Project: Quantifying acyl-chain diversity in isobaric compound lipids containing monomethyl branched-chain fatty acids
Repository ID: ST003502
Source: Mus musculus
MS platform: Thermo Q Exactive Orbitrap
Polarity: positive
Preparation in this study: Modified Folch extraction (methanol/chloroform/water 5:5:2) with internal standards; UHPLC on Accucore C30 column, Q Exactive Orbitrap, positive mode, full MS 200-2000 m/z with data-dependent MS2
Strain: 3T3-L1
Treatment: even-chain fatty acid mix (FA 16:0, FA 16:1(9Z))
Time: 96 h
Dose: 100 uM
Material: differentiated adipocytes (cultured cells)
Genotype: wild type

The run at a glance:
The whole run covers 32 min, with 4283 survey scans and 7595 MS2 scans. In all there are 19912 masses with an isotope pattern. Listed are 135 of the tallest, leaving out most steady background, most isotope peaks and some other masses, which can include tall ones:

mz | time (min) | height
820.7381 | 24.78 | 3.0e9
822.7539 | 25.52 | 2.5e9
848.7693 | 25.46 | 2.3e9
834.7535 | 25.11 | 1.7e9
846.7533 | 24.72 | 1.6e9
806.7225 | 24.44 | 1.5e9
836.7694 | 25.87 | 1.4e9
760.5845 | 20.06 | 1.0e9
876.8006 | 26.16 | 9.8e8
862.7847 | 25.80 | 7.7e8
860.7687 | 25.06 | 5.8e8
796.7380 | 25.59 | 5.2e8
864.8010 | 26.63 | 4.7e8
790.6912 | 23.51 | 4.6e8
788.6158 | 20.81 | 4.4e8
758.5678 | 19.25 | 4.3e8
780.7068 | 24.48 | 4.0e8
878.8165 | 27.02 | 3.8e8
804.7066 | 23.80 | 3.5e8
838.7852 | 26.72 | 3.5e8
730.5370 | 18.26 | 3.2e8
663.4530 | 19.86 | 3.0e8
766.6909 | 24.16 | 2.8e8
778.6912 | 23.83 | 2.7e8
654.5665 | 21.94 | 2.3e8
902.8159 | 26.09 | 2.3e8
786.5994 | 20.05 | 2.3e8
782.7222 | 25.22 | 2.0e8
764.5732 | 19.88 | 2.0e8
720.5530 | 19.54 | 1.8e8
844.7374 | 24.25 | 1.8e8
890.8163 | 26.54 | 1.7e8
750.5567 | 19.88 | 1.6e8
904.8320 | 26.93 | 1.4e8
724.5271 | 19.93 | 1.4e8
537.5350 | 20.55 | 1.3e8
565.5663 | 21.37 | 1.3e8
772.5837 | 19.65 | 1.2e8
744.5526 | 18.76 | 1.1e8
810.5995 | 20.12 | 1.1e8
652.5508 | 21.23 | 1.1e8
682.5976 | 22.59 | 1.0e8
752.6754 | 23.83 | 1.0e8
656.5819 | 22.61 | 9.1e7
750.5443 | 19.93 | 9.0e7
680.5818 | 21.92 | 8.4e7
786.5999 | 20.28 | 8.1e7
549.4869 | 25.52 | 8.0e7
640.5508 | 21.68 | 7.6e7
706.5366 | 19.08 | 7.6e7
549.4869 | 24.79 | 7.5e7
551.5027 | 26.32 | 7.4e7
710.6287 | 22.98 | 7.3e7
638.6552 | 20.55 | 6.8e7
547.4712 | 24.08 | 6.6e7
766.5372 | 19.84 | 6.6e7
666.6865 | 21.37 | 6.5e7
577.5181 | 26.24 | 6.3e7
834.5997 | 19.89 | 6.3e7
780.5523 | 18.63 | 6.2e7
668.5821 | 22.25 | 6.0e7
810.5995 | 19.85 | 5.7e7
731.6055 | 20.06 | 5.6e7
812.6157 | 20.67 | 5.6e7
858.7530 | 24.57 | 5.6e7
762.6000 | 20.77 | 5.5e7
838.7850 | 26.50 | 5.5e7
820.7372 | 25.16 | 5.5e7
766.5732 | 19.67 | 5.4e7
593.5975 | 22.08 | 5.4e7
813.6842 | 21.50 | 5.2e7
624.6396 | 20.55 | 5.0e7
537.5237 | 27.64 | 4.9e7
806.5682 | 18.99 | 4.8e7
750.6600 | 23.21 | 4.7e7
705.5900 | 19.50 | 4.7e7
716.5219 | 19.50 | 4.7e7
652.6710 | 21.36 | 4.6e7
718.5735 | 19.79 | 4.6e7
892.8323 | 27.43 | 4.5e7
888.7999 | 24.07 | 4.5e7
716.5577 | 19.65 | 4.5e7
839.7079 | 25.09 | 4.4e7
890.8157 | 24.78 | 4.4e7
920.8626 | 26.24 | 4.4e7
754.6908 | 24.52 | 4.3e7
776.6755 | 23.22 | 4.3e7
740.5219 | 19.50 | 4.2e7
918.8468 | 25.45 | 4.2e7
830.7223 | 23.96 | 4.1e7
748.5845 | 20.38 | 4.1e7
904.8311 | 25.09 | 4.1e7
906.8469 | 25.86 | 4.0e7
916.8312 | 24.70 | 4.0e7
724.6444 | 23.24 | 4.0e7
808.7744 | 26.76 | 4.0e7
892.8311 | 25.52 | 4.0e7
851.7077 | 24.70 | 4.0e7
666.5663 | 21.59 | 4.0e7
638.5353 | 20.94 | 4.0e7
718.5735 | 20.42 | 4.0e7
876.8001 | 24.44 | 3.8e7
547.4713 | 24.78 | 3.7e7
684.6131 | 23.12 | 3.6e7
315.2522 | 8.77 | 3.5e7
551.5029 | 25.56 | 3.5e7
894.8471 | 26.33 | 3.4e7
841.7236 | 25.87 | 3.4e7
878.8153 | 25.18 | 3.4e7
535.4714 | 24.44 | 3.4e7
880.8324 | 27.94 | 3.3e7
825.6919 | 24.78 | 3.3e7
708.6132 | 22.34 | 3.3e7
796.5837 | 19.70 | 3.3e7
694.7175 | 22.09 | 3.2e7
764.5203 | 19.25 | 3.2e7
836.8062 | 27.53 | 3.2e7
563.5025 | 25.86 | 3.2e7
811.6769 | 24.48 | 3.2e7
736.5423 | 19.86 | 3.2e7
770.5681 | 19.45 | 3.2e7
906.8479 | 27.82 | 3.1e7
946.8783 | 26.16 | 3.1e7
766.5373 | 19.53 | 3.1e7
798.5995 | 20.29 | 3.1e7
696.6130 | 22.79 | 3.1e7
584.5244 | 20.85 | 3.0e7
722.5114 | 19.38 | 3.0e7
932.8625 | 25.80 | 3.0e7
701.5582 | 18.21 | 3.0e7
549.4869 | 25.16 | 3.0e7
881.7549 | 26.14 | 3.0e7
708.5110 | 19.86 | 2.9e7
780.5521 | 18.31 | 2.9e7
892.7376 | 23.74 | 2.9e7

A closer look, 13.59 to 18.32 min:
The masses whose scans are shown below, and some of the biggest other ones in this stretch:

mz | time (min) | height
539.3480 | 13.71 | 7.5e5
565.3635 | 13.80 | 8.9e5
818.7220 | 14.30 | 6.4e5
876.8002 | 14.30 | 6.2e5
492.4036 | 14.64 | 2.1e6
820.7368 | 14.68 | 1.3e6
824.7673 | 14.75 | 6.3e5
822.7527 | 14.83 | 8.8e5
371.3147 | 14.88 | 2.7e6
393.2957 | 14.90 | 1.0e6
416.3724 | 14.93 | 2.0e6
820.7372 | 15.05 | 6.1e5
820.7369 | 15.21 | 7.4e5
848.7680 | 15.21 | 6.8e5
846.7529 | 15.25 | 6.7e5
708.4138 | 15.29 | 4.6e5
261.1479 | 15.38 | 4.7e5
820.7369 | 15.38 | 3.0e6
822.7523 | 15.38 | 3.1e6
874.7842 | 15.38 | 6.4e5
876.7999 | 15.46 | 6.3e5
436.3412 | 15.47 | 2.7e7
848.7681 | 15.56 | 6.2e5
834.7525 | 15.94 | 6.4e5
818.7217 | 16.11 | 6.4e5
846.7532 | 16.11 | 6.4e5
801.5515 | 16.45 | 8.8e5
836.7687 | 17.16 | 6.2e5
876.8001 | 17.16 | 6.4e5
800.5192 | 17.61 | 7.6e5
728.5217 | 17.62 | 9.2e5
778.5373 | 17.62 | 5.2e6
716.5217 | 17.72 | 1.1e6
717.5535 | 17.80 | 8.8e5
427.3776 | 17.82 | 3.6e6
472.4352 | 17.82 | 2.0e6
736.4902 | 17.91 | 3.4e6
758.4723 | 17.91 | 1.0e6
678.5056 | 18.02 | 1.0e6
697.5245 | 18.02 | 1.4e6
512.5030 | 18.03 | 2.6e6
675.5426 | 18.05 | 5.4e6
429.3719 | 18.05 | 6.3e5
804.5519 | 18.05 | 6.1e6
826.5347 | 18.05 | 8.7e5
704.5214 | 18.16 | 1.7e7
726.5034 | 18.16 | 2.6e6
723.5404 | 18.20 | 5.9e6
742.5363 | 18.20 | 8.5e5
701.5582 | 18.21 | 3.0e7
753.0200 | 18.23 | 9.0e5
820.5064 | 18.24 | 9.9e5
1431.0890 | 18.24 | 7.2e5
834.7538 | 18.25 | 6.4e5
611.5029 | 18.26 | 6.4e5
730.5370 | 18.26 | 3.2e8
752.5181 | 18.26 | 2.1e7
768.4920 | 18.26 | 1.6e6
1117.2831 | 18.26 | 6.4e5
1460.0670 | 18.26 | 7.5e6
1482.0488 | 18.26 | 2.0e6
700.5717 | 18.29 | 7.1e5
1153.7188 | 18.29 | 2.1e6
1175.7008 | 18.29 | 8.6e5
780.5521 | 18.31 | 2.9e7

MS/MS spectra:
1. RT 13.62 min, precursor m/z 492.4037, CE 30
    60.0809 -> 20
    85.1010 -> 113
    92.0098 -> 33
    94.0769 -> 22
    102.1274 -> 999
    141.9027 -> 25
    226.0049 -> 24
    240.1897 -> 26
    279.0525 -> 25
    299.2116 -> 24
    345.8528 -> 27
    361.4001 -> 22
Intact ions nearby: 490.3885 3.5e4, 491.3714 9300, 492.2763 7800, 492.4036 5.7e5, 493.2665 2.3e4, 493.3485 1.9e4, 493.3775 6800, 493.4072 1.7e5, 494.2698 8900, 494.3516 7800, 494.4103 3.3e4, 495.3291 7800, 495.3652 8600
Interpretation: Best ion formula, uncertain: C30H54NO4+. Confidence 0.81.
Annotated peaks:
  85.1010 C6H13+

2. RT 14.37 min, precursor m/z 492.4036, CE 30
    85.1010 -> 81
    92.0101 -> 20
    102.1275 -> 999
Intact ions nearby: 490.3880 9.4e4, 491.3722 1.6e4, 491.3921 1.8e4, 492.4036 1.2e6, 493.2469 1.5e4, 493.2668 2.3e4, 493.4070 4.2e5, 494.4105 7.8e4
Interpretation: Best ion formula, uncertain: C30H54NO4+. Confidence 0.81.
Annotated peaks:
  85.1010 C6H13+

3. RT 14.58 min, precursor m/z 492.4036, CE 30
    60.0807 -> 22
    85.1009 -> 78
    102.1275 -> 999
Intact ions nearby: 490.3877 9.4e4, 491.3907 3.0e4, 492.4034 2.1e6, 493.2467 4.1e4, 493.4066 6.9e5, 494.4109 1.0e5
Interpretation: Best ion formula, uncertain: C30H54NO4+. Confidence 0.81.
Annotated peaks:
  85.1009 C6H13+

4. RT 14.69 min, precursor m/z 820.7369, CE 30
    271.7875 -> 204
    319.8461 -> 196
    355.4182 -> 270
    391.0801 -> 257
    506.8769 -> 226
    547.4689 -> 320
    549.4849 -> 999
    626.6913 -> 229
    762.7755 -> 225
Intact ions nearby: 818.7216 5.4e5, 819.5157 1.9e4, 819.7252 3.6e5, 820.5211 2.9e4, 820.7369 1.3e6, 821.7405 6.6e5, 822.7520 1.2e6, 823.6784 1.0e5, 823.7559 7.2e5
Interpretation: Lipid: TG 48:2 (C51H94O6, [M+NH4]+).
Annotated peaks:
  549.4849 C35H65O4+
  547.4689 C35H63O4+

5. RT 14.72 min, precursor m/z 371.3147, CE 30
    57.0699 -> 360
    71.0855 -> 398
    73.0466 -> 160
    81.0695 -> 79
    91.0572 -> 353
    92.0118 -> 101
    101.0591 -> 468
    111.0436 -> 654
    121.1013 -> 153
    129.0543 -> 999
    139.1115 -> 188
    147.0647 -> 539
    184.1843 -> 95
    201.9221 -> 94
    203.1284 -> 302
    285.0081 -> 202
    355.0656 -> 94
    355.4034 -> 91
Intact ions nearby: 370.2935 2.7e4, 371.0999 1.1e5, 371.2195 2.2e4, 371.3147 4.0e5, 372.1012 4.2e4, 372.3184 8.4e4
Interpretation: C22H42O4, [M+H]+: Di(2-ethylhexyl) adipate or an isomer (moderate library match). CCCCC(CC)COC(=O)CCCCC(=O)OCC(CC)CCCC.
Annotated peaks:
  147.0647 C6H11O4+
  129.0543 C6H9O3+
  111.0436 C6H7O2+
  101.0591 C5H9O2+
  71.0855 C5H11+
  57.0699 C4H9+

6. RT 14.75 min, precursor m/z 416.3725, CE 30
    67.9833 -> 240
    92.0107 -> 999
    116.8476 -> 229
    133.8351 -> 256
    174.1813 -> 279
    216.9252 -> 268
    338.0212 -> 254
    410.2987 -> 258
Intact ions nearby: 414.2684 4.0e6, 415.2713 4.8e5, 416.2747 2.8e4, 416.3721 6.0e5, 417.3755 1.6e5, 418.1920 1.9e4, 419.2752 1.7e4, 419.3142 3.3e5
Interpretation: Best ion formula, uncertain: C24H50NO4+. Much of the strong signal is not assigned to this ion.

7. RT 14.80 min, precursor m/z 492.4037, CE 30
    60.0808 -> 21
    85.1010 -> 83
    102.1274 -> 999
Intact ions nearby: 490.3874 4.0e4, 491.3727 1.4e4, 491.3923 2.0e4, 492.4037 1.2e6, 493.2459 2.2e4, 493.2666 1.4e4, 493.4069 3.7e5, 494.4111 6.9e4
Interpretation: Best ion formula, uncertain: C30H54NO4+. Confidence 0.81.
Annotated peaks:
  85.1010 C6H13+

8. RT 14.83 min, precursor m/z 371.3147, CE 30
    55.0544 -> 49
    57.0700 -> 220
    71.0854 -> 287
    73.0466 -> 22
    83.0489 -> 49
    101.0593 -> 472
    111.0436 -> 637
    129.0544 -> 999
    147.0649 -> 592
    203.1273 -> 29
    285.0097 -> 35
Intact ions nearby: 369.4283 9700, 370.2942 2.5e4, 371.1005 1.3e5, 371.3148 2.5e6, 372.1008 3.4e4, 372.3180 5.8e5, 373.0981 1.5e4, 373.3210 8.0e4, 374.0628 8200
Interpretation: [M+H]+ of Di(2-ethylhexyl) adipate (C22H42O4); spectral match. CCCCC(CC)COC(=O)CCCCC(=O)OCC(CC)CCCC.
Annotated peaks:
  147.0649 C6H11O4+
  129.0544 C6H9O3+
  111.0436 C6H7O2+
  101.0593 C5H9O2+
  83.0489 C5H7O+
  71.0854 C5H11+
  57.0700 C4H9+ from *CCCC
  55.0544 C4H7+

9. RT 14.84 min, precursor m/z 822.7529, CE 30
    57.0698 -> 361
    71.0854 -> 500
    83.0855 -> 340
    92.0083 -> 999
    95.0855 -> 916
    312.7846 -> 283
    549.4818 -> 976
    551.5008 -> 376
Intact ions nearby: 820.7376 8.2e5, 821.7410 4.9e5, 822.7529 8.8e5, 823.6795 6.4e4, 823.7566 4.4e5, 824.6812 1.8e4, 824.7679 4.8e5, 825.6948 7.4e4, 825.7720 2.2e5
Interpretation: The ion is C51H100NO6+. Confidence 1.00. Likely class: Glycerolipids.
Annotated peaks:
  551.5008 C35H67O4+
  95.0855 C7H11+
  83.0855 C6H11+
  71.0854 C5H11+
  57.0698 C4H9+

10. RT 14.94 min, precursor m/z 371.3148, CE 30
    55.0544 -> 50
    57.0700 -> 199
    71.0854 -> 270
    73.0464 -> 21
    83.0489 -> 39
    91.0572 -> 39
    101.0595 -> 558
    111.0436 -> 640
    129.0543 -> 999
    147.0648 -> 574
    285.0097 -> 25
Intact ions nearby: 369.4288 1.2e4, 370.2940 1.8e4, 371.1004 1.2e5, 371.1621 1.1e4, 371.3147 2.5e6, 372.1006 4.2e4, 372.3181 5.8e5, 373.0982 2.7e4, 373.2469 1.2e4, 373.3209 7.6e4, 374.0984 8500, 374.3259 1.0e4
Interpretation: C22H42O4, seen as [M+H]+. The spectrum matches Di(2-ethylhexyl) adipate, CCCCC(CC)COC(=O)CCCCC(=O)OCC(CC)CCCC (MSI level 2).
Annotated peaks:
  147.0648 C6H11O4+
  129.0543 C6H9O3+
  111.0436 C6H7O2+
  101.0595 C5H9O2+
  83.0489 C5H7O+
  71.0854 C5H11+
  57.0700 C4H9+ from *CCCC
  55.0544 C4H7+

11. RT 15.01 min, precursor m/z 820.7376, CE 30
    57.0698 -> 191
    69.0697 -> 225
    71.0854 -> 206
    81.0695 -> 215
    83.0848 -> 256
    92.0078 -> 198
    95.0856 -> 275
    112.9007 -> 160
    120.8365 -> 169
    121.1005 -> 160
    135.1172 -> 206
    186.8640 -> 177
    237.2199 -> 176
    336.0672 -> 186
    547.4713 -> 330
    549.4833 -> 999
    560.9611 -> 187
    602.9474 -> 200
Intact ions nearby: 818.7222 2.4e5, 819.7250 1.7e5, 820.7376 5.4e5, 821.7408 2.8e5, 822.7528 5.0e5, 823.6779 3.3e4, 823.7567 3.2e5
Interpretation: triacylglycerol; TG 48:2; C51H94O6; [M+NH4]+.
Annotated peaks:
  547.4713 C35H63O4+
  237.2199 C16H29O+
  135.1172 C10H15+
  121.1005 C9H13+
  95.0856 C7H11+
  83.0848 C6H11+
  81.0695 C6H9+
  71.0854 C5H11+
  69.0697 C5H9+
  57.0698 C4H9+

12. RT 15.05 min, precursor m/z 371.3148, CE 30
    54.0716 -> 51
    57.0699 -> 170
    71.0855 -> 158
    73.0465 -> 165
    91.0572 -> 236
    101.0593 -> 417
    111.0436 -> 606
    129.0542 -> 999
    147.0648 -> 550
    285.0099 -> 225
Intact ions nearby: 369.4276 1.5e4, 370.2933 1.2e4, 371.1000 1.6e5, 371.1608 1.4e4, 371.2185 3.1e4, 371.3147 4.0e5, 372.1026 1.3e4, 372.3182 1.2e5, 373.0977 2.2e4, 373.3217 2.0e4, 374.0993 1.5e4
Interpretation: C22H42O4, [M+H]+: Di(2-ethylhexyl) adipate or an isomer (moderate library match). CCCCC(CC)COC(=O)CCCCC(=O)OCC(CC)CCCC.
Annotated peaks:
  147.0648 C6H11O4+
  129.0542 C6H9O3+
  111.0436 C6H7O2+
  101.0593 C5H9O2+
  71.0855 C5H11+
  57.0699 C4H9+

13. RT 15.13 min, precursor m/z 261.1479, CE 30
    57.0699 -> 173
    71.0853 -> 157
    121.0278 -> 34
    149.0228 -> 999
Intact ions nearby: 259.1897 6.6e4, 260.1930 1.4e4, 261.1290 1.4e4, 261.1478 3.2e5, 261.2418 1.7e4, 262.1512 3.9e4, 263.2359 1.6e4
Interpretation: The ion is C16H21O3+. May be an in-source fragment. Confidence 1.00.
Annotated peaks:
  149.0228 C8H5O3+
  71.0853 C5H11+
  57.0699 C4H9+

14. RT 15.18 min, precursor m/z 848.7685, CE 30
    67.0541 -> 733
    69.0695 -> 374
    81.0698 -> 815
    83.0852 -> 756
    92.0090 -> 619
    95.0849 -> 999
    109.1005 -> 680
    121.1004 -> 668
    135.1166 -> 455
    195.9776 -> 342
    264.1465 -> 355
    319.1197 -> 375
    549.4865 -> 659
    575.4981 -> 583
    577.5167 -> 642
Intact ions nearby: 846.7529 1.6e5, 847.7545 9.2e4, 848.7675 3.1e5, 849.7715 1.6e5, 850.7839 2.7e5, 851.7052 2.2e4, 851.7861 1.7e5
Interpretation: The ion is C53H102NO6+. Confidence 1.00.
Annotated peaks:
  577.5167 C37H69O4+
  549.4865 C35H65O4+
  135.1166 C10H15+
  121.1004 C9H13+
  109.1005 C8H13+
  95.0849 C7H11+
  83.0852 C6H11+
  81.0698 C6H9+
  69.0695 C5H9+
  67.0541 C5H7+

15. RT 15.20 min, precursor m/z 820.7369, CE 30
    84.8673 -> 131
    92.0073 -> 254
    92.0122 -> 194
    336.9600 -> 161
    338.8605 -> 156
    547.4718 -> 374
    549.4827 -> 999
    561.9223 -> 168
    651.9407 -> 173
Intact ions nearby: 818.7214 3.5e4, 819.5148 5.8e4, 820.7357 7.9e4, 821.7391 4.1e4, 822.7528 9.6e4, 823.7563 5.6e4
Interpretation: [M+NH4]+ of TG 48:2, C51H94O6 (rule-based lipid annotation). Only the total of carbons and double bonds is known.
Annotated peaks:
  547.4718 C35H63O4+

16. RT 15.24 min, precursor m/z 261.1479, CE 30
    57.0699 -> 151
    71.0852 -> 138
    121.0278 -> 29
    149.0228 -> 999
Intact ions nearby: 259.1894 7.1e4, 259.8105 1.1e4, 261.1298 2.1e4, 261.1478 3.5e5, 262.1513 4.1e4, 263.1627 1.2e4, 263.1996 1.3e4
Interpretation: The ion is C16H21O3+. Confidence 1.00.
Annotated peaks:
  149.0228 C8H5O3+
  71.0852 C5H11+
  57.0699 C4H9+

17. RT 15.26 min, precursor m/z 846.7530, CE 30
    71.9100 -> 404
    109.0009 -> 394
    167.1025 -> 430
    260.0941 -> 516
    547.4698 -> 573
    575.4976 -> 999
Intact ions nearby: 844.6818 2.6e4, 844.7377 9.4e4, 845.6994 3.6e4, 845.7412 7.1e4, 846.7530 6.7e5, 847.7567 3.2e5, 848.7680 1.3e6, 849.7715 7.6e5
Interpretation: The ion is C53H100NO6+. Much of the strong signal is not assigned to this ion.

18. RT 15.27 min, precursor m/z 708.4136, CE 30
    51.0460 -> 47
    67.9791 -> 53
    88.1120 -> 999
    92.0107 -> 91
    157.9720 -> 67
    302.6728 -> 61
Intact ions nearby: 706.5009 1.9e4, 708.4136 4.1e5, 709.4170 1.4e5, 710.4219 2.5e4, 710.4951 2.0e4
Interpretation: Ranked ion formulas (unconfirmed): C32H63NNaO14+ 0.15. Fragments with one fitting formula: 88.1120 C5H14N+.

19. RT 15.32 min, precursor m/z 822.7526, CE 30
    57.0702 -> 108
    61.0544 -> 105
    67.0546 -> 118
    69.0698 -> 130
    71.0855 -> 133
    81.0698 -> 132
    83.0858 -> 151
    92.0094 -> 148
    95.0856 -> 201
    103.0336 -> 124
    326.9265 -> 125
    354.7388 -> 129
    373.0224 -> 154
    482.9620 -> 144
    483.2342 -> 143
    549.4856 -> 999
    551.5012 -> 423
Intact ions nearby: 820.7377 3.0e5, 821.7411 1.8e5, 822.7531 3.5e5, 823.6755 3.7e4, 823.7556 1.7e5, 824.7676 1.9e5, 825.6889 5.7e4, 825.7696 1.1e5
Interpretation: Level 3: TG 48:1 | C51H96O6 | [M+NH4]+.
Annotated peaks:
  551.5012 C35H67O4+
  549.4856 C35H65O4+
  95.0856 C7H11+
  83.0858 C6H11+
  81.0698 C6H9+
  71.0855 C5H11+
  69.0698 C5H9+
  67.0546 C5H7+
  57.0702 C4H9+

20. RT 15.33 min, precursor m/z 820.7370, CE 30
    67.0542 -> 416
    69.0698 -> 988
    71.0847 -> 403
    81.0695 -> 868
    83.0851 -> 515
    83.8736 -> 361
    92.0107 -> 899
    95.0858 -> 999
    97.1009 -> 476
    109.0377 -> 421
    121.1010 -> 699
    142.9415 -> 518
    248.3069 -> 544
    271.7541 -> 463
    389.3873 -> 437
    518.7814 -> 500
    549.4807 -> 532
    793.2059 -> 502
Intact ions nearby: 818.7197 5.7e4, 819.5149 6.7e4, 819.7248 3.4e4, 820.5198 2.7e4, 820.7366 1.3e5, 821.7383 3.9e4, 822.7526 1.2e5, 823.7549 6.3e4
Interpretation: Best ion formula, uncertain: C51H98NO6+.
Annotated peaks:
  121.1010 C9H13+
  97.1009 C7H13+
  95.0858 C7H11+
  83.0851 C6H11+
  81.0695 C6H9+
  71.0847 C5H11+
  69.0698 C5H9+
  67.0542 C5H7+

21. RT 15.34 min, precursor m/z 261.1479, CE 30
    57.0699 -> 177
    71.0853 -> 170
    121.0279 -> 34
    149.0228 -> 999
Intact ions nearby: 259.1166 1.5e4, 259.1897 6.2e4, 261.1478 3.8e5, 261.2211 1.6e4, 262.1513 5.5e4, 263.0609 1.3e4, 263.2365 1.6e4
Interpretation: The ion is C16H21O3+. Confidence 1.00.
Annotated peaks:
  149.0228 C8H5O3+
  71.0853 C5H11+
  57.0699 C4H9+

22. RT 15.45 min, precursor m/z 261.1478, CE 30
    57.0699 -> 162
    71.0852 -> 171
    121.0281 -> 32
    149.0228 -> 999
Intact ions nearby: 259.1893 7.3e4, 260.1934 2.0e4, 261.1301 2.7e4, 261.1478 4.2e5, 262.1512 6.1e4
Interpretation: The ion is C16H21O3+. Confidence 1.00.
Annotated peaks:
  149.0228 C8H5O3+
  71.0852 C5H11+
  57.0699 C4H9+

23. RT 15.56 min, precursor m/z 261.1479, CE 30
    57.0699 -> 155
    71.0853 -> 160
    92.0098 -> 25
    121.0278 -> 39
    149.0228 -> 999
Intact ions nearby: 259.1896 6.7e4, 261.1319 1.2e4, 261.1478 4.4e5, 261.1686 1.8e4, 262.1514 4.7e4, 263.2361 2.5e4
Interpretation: The ion is C16H21O3+. Confidence 1.00.
Annotated peaks:
  149.0228 C8H5O3+
  71.0853 C5H11+
  57.0699 C4H9+

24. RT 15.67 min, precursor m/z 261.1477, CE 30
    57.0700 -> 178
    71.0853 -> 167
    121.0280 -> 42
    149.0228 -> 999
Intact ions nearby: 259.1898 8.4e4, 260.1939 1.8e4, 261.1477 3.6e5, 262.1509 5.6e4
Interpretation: The ion is C16H21O3+. Confidence 1.00.
Annotated peaks:
  149.0228 C8H5O3+
  121.0280 C7H5O2+
  71.0853 C5H11+
  57.0700 C4H9+

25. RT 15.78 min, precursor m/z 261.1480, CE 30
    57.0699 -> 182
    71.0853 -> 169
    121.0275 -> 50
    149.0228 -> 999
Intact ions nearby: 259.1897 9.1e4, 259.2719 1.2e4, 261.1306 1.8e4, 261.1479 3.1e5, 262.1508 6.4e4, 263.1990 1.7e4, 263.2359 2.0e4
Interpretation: The ion is C16H21O3+. Confidence 1.00. Likely class: Benzene and substituted derivatives.
Annotated peaks:
  149.0228 C8H5O3+
  121.0275 C7H5O2+
  71.0853 C5H11+
  57.0699 C4H9+

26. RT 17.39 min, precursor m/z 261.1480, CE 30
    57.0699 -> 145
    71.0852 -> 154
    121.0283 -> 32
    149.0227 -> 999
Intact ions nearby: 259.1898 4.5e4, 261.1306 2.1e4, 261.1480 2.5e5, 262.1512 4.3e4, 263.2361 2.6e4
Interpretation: The ion is C16H21O3+. Confidence 1.00. Likely class: Benzene and substituted derivatives.
Annotated peaks:
  149.0227 C8H5O3+
  71.0852 C5H11+
  57.0699 C4H9+

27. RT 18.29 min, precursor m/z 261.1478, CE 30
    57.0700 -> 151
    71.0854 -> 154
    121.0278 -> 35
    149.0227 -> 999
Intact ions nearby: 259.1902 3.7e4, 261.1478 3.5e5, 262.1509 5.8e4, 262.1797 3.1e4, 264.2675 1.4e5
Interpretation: The ion is C16H21O3+. Confidence 1.00.
Annotated peaks:
  149.0227 C8H5O3+
  71.0854 C5H11+
  57.0700 C4H9+

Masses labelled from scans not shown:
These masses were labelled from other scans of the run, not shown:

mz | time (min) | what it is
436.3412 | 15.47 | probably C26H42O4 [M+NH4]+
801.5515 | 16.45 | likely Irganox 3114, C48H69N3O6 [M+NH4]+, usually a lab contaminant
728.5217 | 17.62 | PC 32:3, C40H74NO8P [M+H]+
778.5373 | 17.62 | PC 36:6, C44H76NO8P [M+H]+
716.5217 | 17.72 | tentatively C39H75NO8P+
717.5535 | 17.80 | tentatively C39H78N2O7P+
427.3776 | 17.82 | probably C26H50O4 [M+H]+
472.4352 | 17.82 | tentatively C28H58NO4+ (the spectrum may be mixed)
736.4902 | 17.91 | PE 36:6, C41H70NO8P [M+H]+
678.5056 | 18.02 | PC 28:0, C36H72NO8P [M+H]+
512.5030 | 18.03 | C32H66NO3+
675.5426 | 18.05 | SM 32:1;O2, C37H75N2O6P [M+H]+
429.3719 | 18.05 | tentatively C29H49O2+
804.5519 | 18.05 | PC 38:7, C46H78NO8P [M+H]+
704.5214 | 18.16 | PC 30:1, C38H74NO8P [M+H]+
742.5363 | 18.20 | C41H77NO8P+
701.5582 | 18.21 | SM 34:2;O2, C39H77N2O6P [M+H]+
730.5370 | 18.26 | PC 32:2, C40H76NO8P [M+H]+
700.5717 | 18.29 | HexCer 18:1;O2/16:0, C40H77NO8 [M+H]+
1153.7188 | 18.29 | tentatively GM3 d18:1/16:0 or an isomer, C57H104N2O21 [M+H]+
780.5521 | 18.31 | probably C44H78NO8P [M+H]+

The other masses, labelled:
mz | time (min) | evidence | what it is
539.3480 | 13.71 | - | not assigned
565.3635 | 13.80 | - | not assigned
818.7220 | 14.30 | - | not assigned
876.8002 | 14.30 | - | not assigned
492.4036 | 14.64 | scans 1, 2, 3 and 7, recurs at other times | tentatively C30H54NO4+ (perhaps background, or a peak's tail)
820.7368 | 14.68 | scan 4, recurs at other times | TG 48:2, C51H94O6 [M+NH4]+ (perhaps background, or a peak's tail)
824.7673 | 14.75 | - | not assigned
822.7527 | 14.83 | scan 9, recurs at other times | C51H100NO6+ (perhaps background, or a peak's tail)
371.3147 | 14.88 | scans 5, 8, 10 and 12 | putatively Di(2-ethylhexyl) adipate, C22H42O4 [M+H]+, usually a lab contaminant
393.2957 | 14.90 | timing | probably [M+Na]+ of the molecule that gives 371.3147 (putatively Di(2-ethylhexyl) adipate), usually a lab contaminant
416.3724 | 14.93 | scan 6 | tentatively C24H50NO4+ (the spectrum may be mixed)
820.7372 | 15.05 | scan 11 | TG 48:2, C51H94O6 [M+NH4]+
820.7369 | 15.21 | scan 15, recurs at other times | TG 48:2, C51H94O6 [M+NH4]+ (perhaps background, or a peak's tail)
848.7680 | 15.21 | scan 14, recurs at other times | C53H102NO6+ (perhaps background, or a peak's tail)
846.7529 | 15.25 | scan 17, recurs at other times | probably C53H100NO6+ (the spectrum may be mixed) (perhaps background, or a peak's tail)
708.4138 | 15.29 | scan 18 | not assigned
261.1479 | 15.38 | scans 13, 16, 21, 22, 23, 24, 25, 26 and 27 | C16H21O3+
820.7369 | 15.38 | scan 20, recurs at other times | tentatively C51H98NO6+ (perhaps background, or a peak's tail)
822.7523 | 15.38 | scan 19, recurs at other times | TG 48:1, C51H96O6 [M+NH4]+ (perhaps background, or a peak's tail)
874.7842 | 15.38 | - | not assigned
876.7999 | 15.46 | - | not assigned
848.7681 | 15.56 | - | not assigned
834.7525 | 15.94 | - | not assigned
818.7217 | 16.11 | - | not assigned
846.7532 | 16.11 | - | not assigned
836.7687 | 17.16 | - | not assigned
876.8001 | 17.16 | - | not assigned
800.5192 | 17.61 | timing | probably [M+Na]+ of the molecule that gives 778.5373 (PC 36:6)
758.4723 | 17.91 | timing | probably [M+Na]+ of the molecule that gives 736.4902 (PE 36:6)
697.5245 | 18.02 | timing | probably [M+Na]+ of the molecule that gives 675.5426 (SM 32:1;O2)
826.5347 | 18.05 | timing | probably [M+Na]+ of the molecule that gives 804.5519 (PC 38:7)
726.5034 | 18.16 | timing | probably [M+Na]+ of the molecule that gives 704.5214 (PC 30:1)
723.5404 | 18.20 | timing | probably [M+Na]+ of the molecule that gives 701.5582 (SM 34:2;O2)
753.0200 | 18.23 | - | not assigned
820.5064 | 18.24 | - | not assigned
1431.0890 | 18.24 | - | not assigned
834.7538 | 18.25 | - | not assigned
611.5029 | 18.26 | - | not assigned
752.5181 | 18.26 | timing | probably [M+Na]+ of the molecule that gives 730.5370 (PC 32:2)
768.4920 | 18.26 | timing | probably [M+K]+ of the molecule that gives 730.5370 (PC 32:2)
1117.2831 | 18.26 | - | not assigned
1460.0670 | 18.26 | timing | probably [2M+H]+ of the molecule that gives 730.5370 (PC 32:2)
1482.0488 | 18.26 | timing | probably [2M+Na]+ of the molecule that gives 730.5370 (PC 32:2)
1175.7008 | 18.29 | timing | probably [M+Na]+ of the molecule that gives 1153.7188 (tentatively GM3 d18:1/16:0 or an isomer)

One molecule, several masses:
- At 14.88 min, 2 masses probably come from one molecule, putatively Di(2-ethylhexyl) adipate (C22H42O4), usually a lab contaminant: 371.3147 [M+H]+ and 393.2957 [M+Na]+.
- At 17.62 min, 2 masses probably come from one molecule, PC 36:6 (C44H76NO8P): 778.5373 [M+H]+ and 800.5192 [M+Na]+.
- At 17.91 min, 2 masses probably come from one molecule, PE 36:6 (C41H70NO8P): 736.4902 [M+H]+ and 758.4723 [M+Na]+.
- At 18.05 min, 2 masses probably come from one molecule, SM 32:1;O2 (C37H75N2O6P): 675.5426 [M+H]+ and 697.5245 [M+Na]+.
- At 18.05 min, 2 masses probably come from one molecule, PC 38:7 (C46H78NO8P): 804.5519 [M+H]+ and 826.5347 [M+Na]+.
- At 18.16 min, 2 masses probably come from one molecule, PC 30:1 (C38H74NO8P): 704.5214 [M+H]+ and 726.5034 [M+Na]+.
- At 18.21 min, 2 masses probably come from one molecule, SM 34:2;O2 (C39H77N2O6P): 701.5582 [M+H]+ and 723.5404 [M+Na]+.
- At 18.26 min, 5 masses probably come from one molecule, PC 32:2 (C40H76NO8P): 730.5370 [M+H]+, 752.5181 [M+Na]+, 768.4920 [M+K]+, 1460.0670 [2M+H]+ and 1482.0488 [2M+Na]+.
- At 18.29 min, 2 masses probably come from one molecule, tentatively GM3 d18:1/16:0 or an isomer (C57H104N2O21): 1153.7188 [M+H]+ and 1175.7008 [M+Na]+.